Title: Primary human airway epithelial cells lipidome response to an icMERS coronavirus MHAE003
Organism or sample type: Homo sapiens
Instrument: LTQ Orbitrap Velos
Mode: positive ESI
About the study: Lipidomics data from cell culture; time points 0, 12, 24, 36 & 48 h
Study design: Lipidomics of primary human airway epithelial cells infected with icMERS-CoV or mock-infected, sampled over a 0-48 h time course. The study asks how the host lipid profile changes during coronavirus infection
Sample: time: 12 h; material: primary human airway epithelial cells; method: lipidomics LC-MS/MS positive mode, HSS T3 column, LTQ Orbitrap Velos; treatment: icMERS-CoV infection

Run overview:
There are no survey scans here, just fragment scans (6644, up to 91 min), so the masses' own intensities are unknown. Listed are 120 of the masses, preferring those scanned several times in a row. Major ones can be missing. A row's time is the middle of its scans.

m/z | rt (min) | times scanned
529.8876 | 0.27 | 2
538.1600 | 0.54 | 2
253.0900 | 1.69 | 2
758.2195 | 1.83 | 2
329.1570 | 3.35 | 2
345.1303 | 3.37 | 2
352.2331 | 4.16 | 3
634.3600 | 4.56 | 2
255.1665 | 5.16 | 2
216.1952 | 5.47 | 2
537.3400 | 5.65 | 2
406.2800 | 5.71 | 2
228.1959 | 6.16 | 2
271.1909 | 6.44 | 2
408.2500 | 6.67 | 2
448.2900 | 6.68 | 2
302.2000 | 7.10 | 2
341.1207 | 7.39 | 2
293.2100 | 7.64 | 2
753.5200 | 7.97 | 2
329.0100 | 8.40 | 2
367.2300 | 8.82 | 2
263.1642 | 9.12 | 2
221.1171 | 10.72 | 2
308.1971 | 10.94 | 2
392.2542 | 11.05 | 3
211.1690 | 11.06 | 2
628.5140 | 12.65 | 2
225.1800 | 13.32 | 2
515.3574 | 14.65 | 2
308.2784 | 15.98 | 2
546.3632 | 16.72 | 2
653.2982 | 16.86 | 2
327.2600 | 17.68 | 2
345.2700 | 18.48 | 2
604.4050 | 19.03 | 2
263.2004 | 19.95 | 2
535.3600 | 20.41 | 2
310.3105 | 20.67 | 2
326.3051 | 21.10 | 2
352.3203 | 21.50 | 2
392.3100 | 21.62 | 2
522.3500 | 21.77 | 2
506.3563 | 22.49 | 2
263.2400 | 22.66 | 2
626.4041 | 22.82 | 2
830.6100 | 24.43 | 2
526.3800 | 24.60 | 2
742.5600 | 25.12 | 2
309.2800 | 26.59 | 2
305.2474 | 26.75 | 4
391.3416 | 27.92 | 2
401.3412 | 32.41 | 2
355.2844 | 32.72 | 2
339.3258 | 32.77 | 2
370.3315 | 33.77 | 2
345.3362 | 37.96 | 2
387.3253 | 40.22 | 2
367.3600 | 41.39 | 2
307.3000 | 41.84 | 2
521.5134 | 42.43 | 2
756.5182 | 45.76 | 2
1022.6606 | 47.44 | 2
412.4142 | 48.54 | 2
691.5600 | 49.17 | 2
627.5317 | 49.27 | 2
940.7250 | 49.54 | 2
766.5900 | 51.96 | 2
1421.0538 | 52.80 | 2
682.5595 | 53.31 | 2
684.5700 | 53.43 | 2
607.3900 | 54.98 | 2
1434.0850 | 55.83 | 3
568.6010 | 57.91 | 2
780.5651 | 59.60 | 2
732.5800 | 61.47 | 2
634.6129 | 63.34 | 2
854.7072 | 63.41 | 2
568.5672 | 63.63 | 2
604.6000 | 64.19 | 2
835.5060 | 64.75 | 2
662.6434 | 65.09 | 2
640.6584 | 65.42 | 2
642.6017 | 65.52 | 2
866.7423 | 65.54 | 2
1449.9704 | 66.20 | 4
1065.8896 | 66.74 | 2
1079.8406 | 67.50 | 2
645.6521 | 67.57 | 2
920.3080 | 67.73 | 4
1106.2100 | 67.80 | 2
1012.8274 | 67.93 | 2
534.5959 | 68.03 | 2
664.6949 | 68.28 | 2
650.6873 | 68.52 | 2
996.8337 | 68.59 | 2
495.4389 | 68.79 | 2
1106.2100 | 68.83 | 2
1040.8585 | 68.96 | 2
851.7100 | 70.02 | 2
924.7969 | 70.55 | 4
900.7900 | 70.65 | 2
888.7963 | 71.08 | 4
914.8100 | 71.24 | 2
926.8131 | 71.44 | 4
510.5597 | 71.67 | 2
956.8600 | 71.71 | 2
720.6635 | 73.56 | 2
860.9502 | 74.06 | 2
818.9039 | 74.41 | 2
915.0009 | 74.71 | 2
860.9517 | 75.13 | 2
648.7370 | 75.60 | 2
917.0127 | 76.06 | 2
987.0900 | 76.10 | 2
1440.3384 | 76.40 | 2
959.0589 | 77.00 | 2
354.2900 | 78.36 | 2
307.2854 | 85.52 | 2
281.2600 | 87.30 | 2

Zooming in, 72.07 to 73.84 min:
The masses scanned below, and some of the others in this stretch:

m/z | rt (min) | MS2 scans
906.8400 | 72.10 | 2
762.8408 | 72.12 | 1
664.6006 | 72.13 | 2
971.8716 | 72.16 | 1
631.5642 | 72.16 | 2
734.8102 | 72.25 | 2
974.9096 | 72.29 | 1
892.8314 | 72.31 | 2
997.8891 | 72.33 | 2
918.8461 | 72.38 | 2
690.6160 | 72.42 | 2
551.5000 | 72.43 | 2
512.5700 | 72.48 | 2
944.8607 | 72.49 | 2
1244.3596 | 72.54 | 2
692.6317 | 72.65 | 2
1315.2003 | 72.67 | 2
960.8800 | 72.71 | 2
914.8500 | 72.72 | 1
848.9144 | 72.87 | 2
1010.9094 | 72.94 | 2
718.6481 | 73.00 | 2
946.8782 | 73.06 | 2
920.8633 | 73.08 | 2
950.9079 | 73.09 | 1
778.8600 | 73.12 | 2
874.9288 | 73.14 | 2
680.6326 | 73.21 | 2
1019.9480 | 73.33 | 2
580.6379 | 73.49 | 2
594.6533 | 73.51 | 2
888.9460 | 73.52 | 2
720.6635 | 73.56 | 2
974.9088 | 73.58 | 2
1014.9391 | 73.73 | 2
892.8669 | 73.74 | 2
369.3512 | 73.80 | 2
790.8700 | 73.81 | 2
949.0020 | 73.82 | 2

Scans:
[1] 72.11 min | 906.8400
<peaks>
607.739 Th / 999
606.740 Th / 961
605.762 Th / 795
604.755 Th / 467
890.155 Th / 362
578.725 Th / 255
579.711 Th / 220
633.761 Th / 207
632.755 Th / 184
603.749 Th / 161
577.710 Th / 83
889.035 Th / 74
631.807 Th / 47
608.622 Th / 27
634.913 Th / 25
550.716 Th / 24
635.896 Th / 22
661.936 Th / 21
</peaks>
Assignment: Best ion formula, uncertain: C57H112NO6+. A better scan would help confirm this.

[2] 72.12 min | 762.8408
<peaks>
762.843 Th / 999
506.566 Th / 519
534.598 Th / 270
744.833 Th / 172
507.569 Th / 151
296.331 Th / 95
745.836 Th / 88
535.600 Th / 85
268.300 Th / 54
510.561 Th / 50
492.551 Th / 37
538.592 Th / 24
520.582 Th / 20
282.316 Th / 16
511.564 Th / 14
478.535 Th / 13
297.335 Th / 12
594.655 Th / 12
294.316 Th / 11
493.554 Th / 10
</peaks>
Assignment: Precursor loses H2O to 744.833. Tentatively hexadecyl-hydroxy-dioctadecylazanium, CCCCCCCCCCCCCCCCCC[N+](O)(CCCCCCCCCCCCCCCC)CCCCCCCCCCCCCCCCCC or a related isomer (C52H108NO, [M]+).

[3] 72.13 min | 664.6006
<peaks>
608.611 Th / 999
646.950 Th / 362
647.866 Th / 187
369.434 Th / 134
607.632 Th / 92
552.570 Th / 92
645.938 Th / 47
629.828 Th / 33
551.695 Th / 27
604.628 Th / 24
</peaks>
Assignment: Likely inorganic or metal-containing ion. A better scan would help confirm this.

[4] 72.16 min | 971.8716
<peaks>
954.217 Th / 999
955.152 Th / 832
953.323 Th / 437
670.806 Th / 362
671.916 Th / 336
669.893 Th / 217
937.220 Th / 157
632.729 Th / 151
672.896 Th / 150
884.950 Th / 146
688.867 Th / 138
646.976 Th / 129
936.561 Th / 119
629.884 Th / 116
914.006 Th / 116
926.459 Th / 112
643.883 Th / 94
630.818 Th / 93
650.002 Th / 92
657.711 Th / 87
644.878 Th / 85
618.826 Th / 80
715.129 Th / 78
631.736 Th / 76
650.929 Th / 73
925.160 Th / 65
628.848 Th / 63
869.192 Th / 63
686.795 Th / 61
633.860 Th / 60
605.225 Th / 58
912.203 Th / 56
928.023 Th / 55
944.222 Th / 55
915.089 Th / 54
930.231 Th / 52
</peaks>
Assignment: Best ion formula, uncertain: C61H115N2O6+. This ion alone may not settle the call. Some main peaks are unassigned, so the spectrum may be mixed.

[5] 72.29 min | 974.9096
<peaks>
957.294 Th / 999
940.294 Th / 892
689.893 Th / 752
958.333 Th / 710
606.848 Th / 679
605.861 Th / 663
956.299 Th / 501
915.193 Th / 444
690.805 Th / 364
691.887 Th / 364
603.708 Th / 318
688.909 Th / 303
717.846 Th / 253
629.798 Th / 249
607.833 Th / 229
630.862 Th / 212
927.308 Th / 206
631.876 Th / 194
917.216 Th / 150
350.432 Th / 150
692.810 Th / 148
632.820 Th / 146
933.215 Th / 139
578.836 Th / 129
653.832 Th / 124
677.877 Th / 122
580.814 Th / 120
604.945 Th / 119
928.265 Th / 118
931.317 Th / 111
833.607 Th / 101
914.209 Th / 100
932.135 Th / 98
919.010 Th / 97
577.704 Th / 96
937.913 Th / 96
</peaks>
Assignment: Best ion formula, uncertain: C62H120NO6+.

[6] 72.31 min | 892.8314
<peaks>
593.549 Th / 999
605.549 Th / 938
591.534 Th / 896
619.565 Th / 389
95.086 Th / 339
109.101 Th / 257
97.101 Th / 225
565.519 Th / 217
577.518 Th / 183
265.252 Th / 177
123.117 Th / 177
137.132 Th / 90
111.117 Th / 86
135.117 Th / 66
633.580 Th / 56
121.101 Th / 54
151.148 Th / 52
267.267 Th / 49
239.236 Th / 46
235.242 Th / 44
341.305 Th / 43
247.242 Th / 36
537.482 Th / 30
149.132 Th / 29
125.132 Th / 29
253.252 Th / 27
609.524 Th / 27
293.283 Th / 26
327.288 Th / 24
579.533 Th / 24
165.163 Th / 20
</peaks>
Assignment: Peaks explained: 619.565 C40H75O4+, 605.549 C39H73O4+, 593.549 C38H73O4+, 591.534 C38H71O4+, 109.101 C8H13+, 95.086 C7H11+. Lipid: TG 53:1 (C56H106O6, [M+NH4]+).

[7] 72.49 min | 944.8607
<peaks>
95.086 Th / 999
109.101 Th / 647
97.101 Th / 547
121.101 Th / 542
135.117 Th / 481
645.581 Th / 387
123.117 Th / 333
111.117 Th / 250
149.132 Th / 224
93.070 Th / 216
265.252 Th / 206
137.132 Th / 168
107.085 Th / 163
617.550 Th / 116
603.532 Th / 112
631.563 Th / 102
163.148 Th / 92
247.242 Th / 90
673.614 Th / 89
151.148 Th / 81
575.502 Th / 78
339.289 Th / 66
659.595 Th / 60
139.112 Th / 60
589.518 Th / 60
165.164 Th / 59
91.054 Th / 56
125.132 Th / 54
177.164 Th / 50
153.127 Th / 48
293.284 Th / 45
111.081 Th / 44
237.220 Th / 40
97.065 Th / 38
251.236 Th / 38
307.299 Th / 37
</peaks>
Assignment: Lipid: TG 57:3 (C60H110O6, [M+NH4]+).

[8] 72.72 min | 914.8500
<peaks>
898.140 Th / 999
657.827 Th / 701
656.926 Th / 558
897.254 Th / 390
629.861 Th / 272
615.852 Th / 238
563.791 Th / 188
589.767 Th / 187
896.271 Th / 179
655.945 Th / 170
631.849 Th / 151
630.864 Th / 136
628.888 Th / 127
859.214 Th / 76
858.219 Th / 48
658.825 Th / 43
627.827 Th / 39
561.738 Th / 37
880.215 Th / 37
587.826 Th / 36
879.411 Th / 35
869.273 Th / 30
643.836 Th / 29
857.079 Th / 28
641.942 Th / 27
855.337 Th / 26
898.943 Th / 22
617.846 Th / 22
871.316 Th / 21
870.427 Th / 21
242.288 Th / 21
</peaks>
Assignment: Best ion formula, uncertain: C59H112NO5+. A better scan would help confirm this.

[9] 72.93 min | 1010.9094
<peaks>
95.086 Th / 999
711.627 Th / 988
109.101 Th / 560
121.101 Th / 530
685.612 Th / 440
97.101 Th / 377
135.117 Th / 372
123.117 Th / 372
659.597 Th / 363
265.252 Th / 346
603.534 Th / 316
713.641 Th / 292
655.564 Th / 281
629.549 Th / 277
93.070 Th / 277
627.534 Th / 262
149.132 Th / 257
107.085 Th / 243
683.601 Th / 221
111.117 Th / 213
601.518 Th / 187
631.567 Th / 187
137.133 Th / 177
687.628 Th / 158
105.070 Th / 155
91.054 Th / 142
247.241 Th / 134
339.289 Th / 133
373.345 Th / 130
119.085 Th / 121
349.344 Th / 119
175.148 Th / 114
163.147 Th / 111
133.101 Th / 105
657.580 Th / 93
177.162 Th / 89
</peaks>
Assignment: Assigned product ions: 711.627 C47H83O4+, 685.612 C45H81O4+, 121.101 C9H13+, 109.101 C8H13+, 97.101 C7H13+, 95.086 C7H11+. [M+NH4]+ of TG 62:5, C65H116O6 (rule-based lipid annotation).

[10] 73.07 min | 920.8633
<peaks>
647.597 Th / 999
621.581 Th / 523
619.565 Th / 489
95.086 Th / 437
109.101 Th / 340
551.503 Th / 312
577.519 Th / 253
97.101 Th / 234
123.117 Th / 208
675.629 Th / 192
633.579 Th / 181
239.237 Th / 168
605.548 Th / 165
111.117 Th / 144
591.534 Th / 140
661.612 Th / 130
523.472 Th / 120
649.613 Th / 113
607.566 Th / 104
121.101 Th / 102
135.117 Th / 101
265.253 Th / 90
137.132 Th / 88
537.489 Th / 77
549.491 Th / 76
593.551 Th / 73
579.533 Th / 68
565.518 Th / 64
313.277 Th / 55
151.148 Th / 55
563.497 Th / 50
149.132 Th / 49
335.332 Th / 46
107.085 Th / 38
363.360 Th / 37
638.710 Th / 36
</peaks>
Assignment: triacylglycerol; TG 55:1; C58H110O6; [M+NH4]+.

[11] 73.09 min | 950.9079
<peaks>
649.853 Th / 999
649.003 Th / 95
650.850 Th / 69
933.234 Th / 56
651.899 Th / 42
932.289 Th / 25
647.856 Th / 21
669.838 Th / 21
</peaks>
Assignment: Best ion formula, uncertain: C60H120NO6+.

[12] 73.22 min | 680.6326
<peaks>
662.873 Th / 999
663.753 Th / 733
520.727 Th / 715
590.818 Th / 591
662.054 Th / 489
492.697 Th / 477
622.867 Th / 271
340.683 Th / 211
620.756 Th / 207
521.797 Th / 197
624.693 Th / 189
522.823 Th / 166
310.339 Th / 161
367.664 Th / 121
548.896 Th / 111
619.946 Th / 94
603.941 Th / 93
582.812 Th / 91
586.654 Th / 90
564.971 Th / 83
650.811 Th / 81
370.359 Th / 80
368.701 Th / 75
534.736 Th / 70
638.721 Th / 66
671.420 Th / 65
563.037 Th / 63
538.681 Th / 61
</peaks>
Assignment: Likely inorganic or metal-containing ion.

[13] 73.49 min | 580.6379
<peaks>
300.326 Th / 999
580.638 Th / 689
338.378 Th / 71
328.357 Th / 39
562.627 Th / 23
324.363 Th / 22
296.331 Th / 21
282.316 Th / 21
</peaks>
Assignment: Fragment formulas: 338.378 C23H48N+, 300.326 C19H42NO+. Likely formula C39H81NO ([M+H]+, ion C39H82NO+).

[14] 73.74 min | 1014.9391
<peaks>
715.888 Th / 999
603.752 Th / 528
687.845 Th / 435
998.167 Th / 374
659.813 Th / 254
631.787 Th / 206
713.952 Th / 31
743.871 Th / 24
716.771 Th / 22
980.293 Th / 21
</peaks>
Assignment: Best ion formula, uncertain: C65H124NO6+.

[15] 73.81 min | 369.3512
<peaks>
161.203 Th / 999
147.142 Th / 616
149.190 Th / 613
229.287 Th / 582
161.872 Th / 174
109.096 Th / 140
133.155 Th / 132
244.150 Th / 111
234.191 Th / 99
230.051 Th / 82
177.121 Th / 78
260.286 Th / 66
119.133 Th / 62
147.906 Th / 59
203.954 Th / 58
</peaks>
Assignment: The ion is C27H45+. A better scan would help confirm this. Some main peaks are unassigned, so the spectrum may be mixed.

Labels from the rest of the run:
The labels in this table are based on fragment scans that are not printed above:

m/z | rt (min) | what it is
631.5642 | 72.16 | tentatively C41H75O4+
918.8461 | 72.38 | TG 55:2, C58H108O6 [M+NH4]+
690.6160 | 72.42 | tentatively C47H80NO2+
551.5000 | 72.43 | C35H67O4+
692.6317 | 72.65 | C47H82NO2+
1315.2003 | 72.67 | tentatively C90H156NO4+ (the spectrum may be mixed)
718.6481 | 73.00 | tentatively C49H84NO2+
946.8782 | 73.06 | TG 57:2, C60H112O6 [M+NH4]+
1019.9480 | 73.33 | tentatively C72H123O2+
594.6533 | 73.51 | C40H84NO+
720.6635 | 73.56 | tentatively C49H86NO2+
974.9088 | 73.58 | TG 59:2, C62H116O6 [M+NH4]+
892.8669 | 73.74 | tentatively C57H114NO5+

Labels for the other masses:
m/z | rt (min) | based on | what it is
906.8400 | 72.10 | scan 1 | tentatively C57H112NO6+
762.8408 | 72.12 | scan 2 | tentatively hexadecyl-hydroxy-dioctadecylazanium or an isomer, C52H108NO [M]+, usually a lab contaminant
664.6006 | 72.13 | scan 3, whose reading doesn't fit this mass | not assigned
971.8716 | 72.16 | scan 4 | tentatively C61H115N2O6+ (the spectrum may be mixed)
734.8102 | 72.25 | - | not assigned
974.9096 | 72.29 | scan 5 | tentatively C62H120NO6+
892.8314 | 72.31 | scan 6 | TG 53:1, C56H106O6 [M+NH4]+
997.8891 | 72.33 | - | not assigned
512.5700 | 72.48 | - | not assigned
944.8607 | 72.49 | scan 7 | TG 57:3, C60H110O6 [M+NH4]+
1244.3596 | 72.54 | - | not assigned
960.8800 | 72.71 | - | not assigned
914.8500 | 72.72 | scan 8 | tentatively C59H112NO5+
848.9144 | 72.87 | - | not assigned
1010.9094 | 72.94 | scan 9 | TG 62:5, C65H116O6 [M+NH4]+
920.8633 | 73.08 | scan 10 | TG 55:1, C58H110O6 [M+NH4]+
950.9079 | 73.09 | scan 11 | tentatively C60H120NO6+
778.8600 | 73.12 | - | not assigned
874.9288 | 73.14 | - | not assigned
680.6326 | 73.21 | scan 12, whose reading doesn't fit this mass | not assigned
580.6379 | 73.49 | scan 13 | probably C39H81NO [M+H]+
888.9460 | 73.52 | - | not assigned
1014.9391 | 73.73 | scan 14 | tentatively C65H124NO6+
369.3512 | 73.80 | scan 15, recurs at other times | probably C27H45+ (the spectrum may be mixed) (perhaps background, or a peak's tail)
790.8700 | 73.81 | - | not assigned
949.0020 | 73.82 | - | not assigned